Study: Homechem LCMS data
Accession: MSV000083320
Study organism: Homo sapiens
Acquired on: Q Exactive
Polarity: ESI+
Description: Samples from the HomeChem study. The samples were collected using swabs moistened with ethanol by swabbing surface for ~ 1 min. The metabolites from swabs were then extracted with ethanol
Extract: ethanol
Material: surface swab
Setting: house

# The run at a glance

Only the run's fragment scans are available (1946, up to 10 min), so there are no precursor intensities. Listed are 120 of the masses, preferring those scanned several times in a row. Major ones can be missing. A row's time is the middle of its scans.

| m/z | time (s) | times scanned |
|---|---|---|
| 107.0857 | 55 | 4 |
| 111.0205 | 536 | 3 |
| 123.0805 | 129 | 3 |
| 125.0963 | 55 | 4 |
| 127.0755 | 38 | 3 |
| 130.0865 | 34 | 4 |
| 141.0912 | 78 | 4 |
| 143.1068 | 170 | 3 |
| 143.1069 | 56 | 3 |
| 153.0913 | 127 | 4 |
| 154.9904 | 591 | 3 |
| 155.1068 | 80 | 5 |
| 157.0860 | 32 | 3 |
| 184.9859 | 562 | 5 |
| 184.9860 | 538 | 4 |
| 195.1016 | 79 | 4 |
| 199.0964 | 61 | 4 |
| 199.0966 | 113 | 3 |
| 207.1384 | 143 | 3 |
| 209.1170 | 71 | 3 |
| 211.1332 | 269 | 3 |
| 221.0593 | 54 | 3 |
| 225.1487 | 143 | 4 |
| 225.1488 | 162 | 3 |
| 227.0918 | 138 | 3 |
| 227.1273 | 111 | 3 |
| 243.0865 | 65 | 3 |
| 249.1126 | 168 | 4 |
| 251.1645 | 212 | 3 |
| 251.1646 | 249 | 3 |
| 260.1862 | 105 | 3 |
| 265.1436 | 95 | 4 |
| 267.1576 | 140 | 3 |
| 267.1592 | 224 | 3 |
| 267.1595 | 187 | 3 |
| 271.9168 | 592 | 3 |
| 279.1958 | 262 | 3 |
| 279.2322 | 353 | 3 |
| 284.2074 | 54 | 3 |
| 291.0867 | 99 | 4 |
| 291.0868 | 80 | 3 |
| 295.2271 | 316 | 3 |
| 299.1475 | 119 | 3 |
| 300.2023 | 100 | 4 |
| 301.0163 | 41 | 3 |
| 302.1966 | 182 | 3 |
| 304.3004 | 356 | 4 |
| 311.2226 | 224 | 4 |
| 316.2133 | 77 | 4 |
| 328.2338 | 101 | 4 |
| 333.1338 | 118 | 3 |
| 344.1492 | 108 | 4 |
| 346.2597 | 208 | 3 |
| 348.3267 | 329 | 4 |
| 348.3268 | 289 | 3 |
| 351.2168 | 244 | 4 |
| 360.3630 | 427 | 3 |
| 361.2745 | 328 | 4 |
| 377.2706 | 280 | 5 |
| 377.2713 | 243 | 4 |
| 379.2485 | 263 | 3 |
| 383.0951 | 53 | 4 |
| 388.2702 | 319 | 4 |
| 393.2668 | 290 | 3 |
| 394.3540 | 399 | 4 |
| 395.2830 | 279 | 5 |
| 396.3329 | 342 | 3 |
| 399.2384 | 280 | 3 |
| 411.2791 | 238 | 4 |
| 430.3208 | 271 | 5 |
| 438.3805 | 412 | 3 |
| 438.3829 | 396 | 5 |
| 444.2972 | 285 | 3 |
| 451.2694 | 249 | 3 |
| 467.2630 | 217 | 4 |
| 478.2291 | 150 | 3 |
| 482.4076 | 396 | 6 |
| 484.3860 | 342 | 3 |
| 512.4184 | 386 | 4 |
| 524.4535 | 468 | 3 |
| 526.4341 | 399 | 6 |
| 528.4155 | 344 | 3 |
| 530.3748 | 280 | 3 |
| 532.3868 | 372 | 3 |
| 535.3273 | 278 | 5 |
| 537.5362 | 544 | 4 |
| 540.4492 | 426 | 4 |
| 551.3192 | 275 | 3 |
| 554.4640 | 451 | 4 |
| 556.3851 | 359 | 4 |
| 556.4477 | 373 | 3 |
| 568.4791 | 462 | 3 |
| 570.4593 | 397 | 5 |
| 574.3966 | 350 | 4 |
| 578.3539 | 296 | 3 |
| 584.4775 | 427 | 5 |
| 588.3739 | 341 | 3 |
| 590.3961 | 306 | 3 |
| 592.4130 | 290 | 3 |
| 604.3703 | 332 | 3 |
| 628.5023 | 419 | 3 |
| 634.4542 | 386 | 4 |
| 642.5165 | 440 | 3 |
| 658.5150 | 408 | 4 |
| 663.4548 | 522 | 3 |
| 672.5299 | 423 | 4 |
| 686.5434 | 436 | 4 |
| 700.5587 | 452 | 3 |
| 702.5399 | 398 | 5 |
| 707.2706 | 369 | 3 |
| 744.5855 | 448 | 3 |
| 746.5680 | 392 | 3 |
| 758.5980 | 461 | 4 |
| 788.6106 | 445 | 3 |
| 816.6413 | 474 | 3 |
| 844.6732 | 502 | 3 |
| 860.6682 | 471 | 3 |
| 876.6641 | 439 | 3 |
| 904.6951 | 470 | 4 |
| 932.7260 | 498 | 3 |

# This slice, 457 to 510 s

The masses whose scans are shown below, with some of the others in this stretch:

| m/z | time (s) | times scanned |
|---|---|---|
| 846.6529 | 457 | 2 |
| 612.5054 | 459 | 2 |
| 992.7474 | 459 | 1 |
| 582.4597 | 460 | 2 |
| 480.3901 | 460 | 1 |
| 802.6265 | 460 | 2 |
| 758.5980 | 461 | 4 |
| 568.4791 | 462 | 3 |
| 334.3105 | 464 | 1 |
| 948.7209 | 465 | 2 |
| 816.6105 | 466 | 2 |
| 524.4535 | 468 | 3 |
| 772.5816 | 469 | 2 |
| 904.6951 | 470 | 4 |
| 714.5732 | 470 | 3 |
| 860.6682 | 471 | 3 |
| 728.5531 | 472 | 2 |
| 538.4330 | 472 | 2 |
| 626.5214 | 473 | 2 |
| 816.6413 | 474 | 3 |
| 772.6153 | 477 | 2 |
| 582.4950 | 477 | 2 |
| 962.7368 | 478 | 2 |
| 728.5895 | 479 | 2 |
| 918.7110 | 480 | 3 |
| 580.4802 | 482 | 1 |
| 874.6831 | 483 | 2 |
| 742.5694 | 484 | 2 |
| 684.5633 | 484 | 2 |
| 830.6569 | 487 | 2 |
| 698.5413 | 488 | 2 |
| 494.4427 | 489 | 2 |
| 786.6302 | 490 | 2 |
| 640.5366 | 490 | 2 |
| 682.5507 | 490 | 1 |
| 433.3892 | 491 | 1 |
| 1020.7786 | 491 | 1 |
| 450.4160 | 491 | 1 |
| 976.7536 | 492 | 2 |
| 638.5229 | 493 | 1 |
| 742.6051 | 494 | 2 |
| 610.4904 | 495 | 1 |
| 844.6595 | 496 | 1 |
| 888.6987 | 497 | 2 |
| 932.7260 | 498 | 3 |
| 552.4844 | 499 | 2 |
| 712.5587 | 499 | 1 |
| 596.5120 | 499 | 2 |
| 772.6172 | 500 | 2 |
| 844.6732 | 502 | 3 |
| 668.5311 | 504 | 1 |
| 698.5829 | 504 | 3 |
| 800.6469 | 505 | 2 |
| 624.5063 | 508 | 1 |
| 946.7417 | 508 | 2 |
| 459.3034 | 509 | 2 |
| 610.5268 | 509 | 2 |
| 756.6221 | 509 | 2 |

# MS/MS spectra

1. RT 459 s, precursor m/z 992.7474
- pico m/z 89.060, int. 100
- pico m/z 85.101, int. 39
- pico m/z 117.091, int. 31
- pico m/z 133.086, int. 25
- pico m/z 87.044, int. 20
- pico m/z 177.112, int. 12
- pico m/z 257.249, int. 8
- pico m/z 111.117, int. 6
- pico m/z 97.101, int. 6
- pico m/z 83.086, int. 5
[M+NH4]+ of C50H102O17; a weak lead is CCCCCCCCCCCCCCCCCCOCCOCCOCCOCCOCCOCCOCCOCCOCCOCCOCCOCCOCCOCCOCCOCCO or something close to it.
Assigned peaks:
- 83.086: C6H11+
- 85.101: C6H13+
- 87.044: C4H7O2+
- 89.060: C4H9O2+
- 97.101: C7H13+
- 111.117: C8H15+
- 117.091: C6H13O2+
- 133.086: C6H13O3+
- 177.112: C8H17O4+
- 257.249: C16H33O2+

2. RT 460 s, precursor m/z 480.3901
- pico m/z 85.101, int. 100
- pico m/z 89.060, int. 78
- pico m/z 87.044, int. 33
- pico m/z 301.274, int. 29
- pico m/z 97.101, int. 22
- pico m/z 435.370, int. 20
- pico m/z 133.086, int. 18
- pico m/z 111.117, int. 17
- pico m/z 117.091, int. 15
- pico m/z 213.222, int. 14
C25H54NO7+; most likely C25H50O7 as [M+NH4]+. No structure assigned.
Assigned peaks:
- 85.101: C6H13+
- 87.044: C4H7O2+
- 97.101: C7H13+
- 111.117: C8H15+
- 117.091: C6H13O2+
- 213.222: C14H29O+
- 301.274: C18H37O3+
- 435.370: C24H51O6+

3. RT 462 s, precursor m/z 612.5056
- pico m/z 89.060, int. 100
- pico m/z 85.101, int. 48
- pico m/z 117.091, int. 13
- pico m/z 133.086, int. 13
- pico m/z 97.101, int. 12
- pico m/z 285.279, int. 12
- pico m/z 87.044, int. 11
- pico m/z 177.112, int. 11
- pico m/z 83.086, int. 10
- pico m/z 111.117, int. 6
C32H70NO9+; most likely C32H66O9 as [M+NH4]+. No structure assigned.
Candidates for C32H66O9 [M+NH4]+, with the chance of each:
- 9% CCCCCCCCCCCCCCOCCOCCOCCOCCOCCOCCOCCOCCOCC (in silico)
- 7% CCCCCCCCCCCCCCCCOCCOCCOCCOCCOCCOCCOCCOCCO
- 6% CCCCCCCCCCCCCCOCC(C)OCC(C)OCCOCCOCCOCCOCCOCCO
- 78% other
Assigned peaks:
- 83.086: C6H11+
- 85.101: C6H13+
- 87.044: C4H7O2+
- 97.101: C7H13+
- 111.117: C8H15+
- 117.091: C6H13O2+
- 285.279: C18H37O2+

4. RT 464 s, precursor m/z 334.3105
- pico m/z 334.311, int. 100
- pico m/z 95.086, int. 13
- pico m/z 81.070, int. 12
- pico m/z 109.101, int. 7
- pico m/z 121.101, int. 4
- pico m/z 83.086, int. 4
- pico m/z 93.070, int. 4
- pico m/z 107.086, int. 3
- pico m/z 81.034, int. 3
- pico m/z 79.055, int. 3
The ion is C22H40NO+.
Assigned peaks:
- 79.055: C6H7+
- 81.034: C5H5O+
- 81.070: C6H9+
- 83.086: C6H11+
- 93.070: C7H9+
- 95.086: C7H11+
- 107.086: C8H11+
- 109.101: C8H13+
- 121.101: C9H13+
- 334.311: C22H40NO+ precursor

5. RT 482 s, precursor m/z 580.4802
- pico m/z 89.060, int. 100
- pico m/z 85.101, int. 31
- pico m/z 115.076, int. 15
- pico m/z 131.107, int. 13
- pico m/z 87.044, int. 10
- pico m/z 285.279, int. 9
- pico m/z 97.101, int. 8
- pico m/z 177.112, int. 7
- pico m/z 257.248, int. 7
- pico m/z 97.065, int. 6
C31H66NO8+; most likely C31H62O8 as [M+NH4]+. No structure assigned.
Candidates for C31H62O8 [M+NH4]+, with the chance of each:
- 16% C=CCOCCOCCOCCOCCOCCOCCOCCOCCCCCCCCCCCCCC (in silico)
- 84% other
Assigned peaks:
- 85.101: C6H13+
- 87.044: C4H7O2+
- 97.065: C6H9O+
- 97.101: C7H13+
- 115.076: C6H11O2+
- 131.107: C7H15O2+
- 257.248: C16H33O2+
- 285.279: C18H37O2+

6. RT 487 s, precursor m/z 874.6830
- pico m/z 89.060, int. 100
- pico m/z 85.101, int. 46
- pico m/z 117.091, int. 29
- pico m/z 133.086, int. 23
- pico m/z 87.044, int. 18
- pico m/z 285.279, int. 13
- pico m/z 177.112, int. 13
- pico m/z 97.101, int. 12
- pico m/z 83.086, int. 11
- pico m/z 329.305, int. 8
C45H96NO14+; most likely C45H92O14 as [M+NH4]+. No structure assigned. Class: Organooxygen compounds.
Candidates for C45H92O14 [M+NH4]+, with the chance of each:
- 9% CCCCCCCCCCCCCCOCCOCCOCCOCC(C)OCC(C)OCC(C)OCC(C)OCC(C)OCCOCCOCCOCCOCCO (in silico)
- 3% CCCCCCCCCCCCCCOCCOCCOCC(C)OCC(C)OCC(C)OCC(C)OCC(C)OCCOCCOCCOCCOCCOCCO (in silico)
- 88% other
Assigned peaks:
- 83.086: C6H11+
- 85.101: C6H13+
- 87.044: C4H7O2+
- 89.060: C4H9O2+
- 97.101: C7H13+
- 117.091: C6H13O2+
- 133.086: C6H13O3+
- 177.112: C8H17O4+
- 285.279: C18H37O2+
- 329.305: C20H41O3+

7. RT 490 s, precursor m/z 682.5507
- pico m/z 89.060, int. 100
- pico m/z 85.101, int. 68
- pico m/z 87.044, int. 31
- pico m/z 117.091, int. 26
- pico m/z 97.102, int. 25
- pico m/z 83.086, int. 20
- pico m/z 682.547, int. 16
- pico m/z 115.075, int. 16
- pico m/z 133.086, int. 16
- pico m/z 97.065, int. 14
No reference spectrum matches. Formula: undetermined. Fragments with one fitting formula: 133.086 C6H13O3+, 117.091 C6H13O2+, 115.075 C6H11O2+, 97.102 C7H13+, 97.065 C6H9O+, 89.060 C4H9O2+, 87.044 C4H7O2+, 85.101 C6H13+, 83.086 C6H11+.

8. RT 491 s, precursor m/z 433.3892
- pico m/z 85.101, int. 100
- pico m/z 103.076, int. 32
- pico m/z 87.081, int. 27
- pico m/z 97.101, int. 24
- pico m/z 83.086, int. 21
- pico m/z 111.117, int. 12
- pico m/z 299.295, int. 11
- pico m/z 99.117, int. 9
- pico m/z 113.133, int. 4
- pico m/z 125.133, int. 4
Best ion formula, uncertain: C25H53O5+.
Assigned peaks:
- 83.086: C6H11+
- 85.101: C6H13+
- 87.081: C5H11O+
- 97.101: C7H13+
- 99.117: C7H15+
- 103.076: C5H11O2+
- 111.117: C8H15+
- 113.133: C8H17+
- 299.295: C19H39O2+

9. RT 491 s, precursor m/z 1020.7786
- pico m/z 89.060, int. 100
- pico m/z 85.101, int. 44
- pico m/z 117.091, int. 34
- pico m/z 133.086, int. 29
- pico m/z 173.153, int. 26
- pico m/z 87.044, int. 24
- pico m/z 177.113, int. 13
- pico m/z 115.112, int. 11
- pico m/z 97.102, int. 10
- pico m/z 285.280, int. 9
C52H110NO17+; most likely C52H106O17 as [M+NH4]+. No structure assigned.
Assigned peaks:
- 85.101: C6H13+
- 87.044: C4H7O2+
- 89.060: C4H9O2+
- 97.102: C7H13+
- 115.112: C7H15O+
- 117.091: C6H13O2+
- 133.086: C6H13O3+
- 173.153: C10H21O2+
- 177.113: C8H17O4+
- 285.280: C18H37O2+

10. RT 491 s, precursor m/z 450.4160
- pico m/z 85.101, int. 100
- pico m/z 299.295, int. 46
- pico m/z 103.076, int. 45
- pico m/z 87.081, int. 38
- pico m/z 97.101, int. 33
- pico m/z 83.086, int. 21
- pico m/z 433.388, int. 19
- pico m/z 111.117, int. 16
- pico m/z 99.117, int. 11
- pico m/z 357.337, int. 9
C25H56NO5+; most likely C25H52O5 as [M+NH4]+. No structure assigned.
Assigned peaks:
- 83.086: C6H11+
- 85.101: C6H13+
- 87.081: C5H11O+
- 97.101: C7H13+
- 99.117: C7H15+
- 103.076: C5H11O2+
- 111.117: C8H15+
- 357.337: C22H45O3+
- 433.388: C25H53O5+

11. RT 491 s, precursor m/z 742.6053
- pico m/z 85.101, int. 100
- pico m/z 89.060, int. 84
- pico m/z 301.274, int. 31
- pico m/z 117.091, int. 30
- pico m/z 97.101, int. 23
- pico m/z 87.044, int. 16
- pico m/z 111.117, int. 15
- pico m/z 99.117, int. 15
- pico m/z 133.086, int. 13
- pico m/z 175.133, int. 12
C39H84NO11+; most likely C39H80O11 as [M+NH4]+. No structure assigned.
Assigned peaks:
- 85.101: C6H13+
- 87.044: C4H7O2+
- 97.101: C7H13+
- 99.117: C7H15+
- 111.117: C8H15+
- 117.091: C6H13O2+
- 175.133: C9H19O3+
- 301.274: C18H37O3+

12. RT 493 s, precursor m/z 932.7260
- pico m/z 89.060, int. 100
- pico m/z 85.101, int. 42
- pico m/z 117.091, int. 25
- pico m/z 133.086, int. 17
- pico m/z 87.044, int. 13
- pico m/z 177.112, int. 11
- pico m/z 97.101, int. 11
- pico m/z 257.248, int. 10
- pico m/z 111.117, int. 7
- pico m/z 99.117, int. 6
C48H102NO15+; most likely C48H98O15 as [M+NH4]+. No structure assigned.
Assigned peaks:
- 85.101: C6H13+
- 87.044: C4H7O2+
- 89.060: C4H9O2+
- 97.101: C7H13+
- 99.117: C7H15+
- 111.117: C8H15+
- 117.091: C6H13O2+
- 133.086: C6H13O3+
- 177.112: C8H17O4+
- 257.248: C16H33O2+

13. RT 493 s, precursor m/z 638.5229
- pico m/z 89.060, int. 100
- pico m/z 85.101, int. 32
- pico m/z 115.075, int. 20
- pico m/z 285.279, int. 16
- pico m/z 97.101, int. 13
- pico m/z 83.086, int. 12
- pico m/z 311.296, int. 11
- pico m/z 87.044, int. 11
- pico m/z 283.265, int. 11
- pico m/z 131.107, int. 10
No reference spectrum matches. Tentative formulas, best first: C34H72NO9+, score 0.21. Fragments with one fitting formula: 131.107 C7H15O2+, 115.075 C6H11O2+, 97.101 C7H13+, 89.060 C4H9O2+, 87.044 C4H7O2+, 85.101 C6H13+, 83.086 C6H11+.

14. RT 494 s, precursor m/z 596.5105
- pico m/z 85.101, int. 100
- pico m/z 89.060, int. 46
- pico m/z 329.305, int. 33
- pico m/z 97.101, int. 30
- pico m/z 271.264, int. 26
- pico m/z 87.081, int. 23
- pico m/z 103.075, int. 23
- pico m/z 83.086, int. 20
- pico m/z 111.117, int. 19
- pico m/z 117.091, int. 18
[M+NH4]+ of C32H66O8; a weak lead is CCCCCCCCCCCCCCCOCC(C)OCC(C)OCC(C)OCCOCCOCCOCCO or something close to it.
Assigned peaks:
- 83.086: C6H11+
- 85.101: C6H13+
- 87.081: C5H11O+
- 97.101: C7H13+
- 103.075: C5H11O2+
- 111.117: C8H15+
- 117.091: C6H13O2+
- 271.264: C17H35O2+

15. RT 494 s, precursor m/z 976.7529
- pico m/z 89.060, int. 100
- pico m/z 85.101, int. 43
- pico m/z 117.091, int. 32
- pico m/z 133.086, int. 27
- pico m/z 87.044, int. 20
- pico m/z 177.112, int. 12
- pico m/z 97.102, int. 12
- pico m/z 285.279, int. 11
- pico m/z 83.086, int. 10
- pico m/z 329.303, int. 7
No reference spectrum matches. Formula: undetermined. Fragments with one fitting formula: 133.086 C6H13O3+, 117.091 C6H13O2+, 97.102 C7H13+, 89.060 C4H9O2+, 87.044 C4H7O2+, 85.101 C6H13+, 83.086 C6H11+.

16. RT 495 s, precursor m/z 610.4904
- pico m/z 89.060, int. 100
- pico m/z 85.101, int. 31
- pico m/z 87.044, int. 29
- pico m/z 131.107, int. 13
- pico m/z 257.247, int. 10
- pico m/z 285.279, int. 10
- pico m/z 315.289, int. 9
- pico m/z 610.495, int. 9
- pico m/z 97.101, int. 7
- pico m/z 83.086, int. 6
Best ion formula, uncertain: C32H68NO9+.
Candidates for C32H64O9 [M+NH4]+, with the chance of each:
- 24% C=CCOCCOCCOCCOCCOCCOCCOCCOCCOCCCCCCCCCCCCC
- 76% other
Assigned peaks:
- 83.086: C6H11+
- 85.101: C6H13+
- 87.044: C4H7O2+
- 97.101: C7H13+
- 131.107: C7H15O2+
- 257.247: C16H33O2+
- 285.279: C18H37O2+
- 315.289: C19H39O3+
- 610.495: C32H68NO9+ precursor

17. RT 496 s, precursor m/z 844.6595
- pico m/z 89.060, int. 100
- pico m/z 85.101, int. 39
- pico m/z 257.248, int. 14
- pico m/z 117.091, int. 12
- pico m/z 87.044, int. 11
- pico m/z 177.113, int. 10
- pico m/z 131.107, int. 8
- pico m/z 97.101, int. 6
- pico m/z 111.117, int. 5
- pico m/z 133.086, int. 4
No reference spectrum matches. Formula: undetermined. Fragments with one fitting formula: 131.107 C7H15O2+, 117.091 C6H13O2+, 111.117 C8H15+, 97.101 C7H13+, 89.060 C4H9O2+, 87.044 C4H7O2+, 85.101 C6H13+.

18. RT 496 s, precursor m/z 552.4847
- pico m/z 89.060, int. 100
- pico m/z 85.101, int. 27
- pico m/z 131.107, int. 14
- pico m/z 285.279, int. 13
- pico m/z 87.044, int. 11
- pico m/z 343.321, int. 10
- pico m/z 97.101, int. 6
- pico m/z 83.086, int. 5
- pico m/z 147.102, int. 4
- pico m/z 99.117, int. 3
C30H66NO7+; most likely C30H62O7 as [M+NH4]+. No structure assigned.
Candidates for C30H62O7 [M+NH4]+, with the chance of each:
- 7% CCCCCCCCCCCCCCOCC(C)OCC(C)OCC(C)OCC(C)OCCOCCO
- 4% CCCCCCCCCCCCCCOCCOCCOCC(C)OCC(C)OCC(C)OCC(C)O (in silico)
- 89% other
Assigned peaks:
- 83.086: C6H11+
- 85.101: C6H13+
- 87.044: C4H7O2+
- 97.101: C7H13+
- 131.107: C7H15O2+
- 285.279: C18H37O2+

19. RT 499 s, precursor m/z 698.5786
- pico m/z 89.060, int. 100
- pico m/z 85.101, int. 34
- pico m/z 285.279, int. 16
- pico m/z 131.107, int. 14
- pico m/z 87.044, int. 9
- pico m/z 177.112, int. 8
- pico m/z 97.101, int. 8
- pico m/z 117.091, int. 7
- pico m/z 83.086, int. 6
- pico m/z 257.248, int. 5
C37H80NO10+; most likely C37H76O10 as [M+NH4]+. No structure assigned. Class: Organooxygen compounds.
Candidates for C37H76O10 [M+NH4]+, with the chance of each:
- 10% CCCCCCCCCCCCCCOCC(C)OCC(C)OCC(C)OCC(C)OCC(C)OCCOCCOCCOCCO
- 90% other
Assigned peaks:
- 83.086: C6H11+
- 85.101: C6H13+
- 87.044: C4H7O2+
- 97.101: C7H13+
- 117.091: C6H13O2+
- 131.107: C7H15O2+
- 257.248: C16H33O2+
- 285.279: C18H37O2+

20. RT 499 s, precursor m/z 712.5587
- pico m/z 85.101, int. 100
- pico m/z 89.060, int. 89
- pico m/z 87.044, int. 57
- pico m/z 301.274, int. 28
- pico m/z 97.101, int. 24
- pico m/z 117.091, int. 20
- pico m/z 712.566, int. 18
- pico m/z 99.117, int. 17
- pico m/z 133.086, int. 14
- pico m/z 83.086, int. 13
C37H78NO11+; most likely C37H74O11 as [M+NH4]+. No structure assigned.
Assigned peaks:
- 83.086: C6H11+
- 85.101: C6H13+
- 87.044: C4H7O2+
- 97.101: C7H13+
- 99.117: C7H15+
- 117.091: C6H13O2+
- 301.274: C18H37O3+
- 712.566: C37H78NO11+ precursor

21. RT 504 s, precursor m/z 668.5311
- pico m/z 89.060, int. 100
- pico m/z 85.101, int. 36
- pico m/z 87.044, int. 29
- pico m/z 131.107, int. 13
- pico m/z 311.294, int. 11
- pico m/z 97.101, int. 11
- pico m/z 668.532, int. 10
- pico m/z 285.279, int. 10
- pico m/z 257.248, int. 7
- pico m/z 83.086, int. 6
C35H74NO10+; most likely C35H70O10 as [M+NH4]+. No structure assigned.
Candidates for C35H70O10 [M+NH4]+, with the chance of each:
- 16% C=CCOCCOCCOCCOCCOCCOCCOCCOCCOCCOCCCCCCCCCCCCCC (in silico)
- 84% other
Assigned peaks:
- 83.086: C6H11+
- 85.101: C6H13+
- 87.044: C4H7O2+
- 97.101: C7H13+
- 131.107: C7H15O2+
- 257.248: C16H33O2+
- 285.279: C18H37O2+
- 311.294: C20H39O2+
- 668.532: C35H74NO10+ precursor

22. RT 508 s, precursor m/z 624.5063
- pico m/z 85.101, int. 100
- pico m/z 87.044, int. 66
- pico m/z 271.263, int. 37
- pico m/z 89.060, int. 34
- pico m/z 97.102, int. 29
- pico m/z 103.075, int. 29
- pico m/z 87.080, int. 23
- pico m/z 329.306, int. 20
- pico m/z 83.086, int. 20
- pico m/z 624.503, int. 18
C33H70NO9+; most likely C33H66O9 as [M+NH4]+. No structure assigned.
Assigned peaks:
- 83.086: C6H11+
- 85.101: C6H13+
- 87.044: C4H7O2+
- 87.080: C5H11O+
- 97.102: C7H13+
- 103.075: C5H11O2+
- 271.263: C17H35O2+
- 329.306: C20H41O3+
- 624.503: C33H70NO9+ precursor

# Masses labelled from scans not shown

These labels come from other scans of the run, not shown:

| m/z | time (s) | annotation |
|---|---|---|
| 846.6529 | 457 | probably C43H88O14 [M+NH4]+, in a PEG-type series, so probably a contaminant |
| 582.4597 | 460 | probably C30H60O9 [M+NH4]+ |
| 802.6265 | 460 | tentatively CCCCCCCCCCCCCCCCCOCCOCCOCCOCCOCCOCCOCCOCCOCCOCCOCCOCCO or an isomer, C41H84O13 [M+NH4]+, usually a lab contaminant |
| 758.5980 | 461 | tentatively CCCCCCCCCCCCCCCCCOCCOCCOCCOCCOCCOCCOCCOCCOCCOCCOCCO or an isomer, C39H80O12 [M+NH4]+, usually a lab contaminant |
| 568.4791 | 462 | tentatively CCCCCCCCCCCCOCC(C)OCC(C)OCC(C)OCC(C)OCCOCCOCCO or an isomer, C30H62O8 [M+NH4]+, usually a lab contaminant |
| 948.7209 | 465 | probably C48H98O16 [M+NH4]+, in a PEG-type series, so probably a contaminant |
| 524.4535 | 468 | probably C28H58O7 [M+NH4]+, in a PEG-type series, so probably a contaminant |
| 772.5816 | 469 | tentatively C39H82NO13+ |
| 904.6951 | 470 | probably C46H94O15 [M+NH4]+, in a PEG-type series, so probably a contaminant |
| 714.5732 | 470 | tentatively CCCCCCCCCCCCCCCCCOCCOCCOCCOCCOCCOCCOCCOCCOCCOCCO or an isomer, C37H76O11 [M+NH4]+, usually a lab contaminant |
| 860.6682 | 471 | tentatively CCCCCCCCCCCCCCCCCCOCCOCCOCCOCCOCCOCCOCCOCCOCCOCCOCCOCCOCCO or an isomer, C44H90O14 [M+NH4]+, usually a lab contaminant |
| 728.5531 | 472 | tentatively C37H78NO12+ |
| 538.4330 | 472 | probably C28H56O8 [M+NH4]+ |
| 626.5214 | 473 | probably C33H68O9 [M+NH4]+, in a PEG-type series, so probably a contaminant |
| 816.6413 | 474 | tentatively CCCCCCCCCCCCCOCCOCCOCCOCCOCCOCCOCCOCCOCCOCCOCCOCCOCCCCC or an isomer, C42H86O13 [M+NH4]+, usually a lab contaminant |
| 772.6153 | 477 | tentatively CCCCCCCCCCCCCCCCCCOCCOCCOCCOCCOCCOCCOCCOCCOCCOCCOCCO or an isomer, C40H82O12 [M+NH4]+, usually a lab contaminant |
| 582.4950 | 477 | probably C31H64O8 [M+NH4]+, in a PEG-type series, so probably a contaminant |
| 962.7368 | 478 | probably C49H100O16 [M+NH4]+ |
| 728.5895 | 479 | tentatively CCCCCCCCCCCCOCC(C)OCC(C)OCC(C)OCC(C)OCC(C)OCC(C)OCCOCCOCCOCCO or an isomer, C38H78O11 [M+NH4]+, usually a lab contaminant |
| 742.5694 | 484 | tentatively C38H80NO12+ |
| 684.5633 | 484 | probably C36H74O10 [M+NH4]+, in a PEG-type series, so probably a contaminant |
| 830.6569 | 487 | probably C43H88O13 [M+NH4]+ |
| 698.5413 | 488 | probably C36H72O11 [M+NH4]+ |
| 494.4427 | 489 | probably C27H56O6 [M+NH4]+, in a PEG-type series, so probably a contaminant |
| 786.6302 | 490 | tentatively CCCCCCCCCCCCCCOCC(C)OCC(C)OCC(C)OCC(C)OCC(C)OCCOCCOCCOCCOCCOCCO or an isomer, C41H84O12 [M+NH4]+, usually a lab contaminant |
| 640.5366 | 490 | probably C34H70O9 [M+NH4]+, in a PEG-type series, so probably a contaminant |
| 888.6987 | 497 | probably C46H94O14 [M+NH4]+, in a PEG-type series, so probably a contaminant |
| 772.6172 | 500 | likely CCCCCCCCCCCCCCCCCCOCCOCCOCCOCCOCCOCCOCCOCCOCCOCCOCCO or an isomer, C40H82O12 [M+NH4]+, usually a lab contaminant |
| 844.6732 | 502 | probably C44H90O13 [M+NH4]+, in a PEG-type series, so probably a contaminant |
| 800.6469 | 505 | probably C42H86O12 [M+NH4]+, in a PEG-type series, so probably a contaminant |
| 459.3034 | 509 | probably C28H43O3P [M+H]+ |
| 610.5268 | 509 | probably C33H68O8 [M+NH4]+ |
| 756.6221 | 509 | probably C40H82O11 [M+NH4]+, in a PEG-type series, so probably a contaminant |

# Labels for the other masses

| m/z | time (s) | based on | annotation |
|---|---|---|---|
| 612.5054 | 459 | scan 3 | probably C32H66O9 [M+NH4]+, in a PEG-type series, so probably a contaminant |
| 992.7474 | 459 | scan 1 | tentatively CCCCCCCCCCCCCCCCCCOCCOCCOCCOCCOCCOCCOCCOCCOCCOCCOCCOCCOCCOCCOCCOCCO or an isomer, C50H102O17 [M+NH4]+, usually a lab contaminant |
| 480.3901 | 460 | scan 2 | probably C25H50O7 [M+NH4]+ |
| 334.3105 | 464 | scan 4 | C22H40NO+ |
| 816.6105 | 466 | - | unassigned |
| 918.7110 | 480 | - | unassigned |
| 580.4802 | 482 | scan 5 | probably C31H62O8 [M+NH4]+ |
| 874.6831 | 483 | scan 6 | probably C45H92O14 [M+NH4]+ |
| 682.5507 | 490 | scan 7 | unassigned |
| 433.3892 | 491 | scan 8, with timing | probably [M+H]+ of the molecule that gives 450.4160 (C25H52O5), in a PEG-type series, so probably a contaminant |
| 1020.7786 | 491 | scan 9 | probably C52H106O17 [M+NH4]+, in a PEG-type series, so probably a contaminant |
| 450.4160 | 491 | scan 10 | probably C25H52O5 [M+NH4]+, in a PEG-type series, so probably a contaminant |
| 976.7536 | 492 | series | likely a PEG-type polymer or detergent, in a series with steps of C2H4O |
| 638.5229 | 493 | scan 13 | unassigned |
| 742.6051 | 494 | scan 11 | probably C39H80O11 [M+NH4]+ |
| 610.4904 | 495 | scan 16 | tentatively C32H68NO9+ |
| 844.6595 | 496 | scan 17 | unassigned |
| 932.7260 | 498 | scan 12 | probably C48H98O15 [M+NH4]+, in a PEG-type series, so probably a contaminant |
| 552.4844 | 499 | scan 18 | probably C30H62O7 [M+NH4]+, in a PEG-type series, so probably a contaminant |
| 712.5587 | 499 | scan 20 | probably C37H74O11 [M+NH4]+ |
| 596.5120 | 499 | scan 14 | tentatively CCCCCCCCCCCCCCCOCC(C)OCC(C)OCC(C)OCCOCCOCCOCCO or an isomer, C32H66O8 [M+NH4]+, usually a lab contaminant |
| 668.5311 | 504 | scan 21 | probably C35H70O10 [M+NH4]+ |
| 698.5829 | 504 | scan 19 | probably C37H76O10 [M+NH4]+ |
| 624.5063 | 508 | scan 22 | probably C33H66O9 [M+NH4]+ |
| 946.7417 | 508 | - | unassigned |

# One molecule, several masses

- At 491 s, 2 masses probably come from one molecule, C25H52O5, in a PEG-type series, so probably a contaminant: 450.4160 [M+NH4]+ and 433.3892 [M+H]+.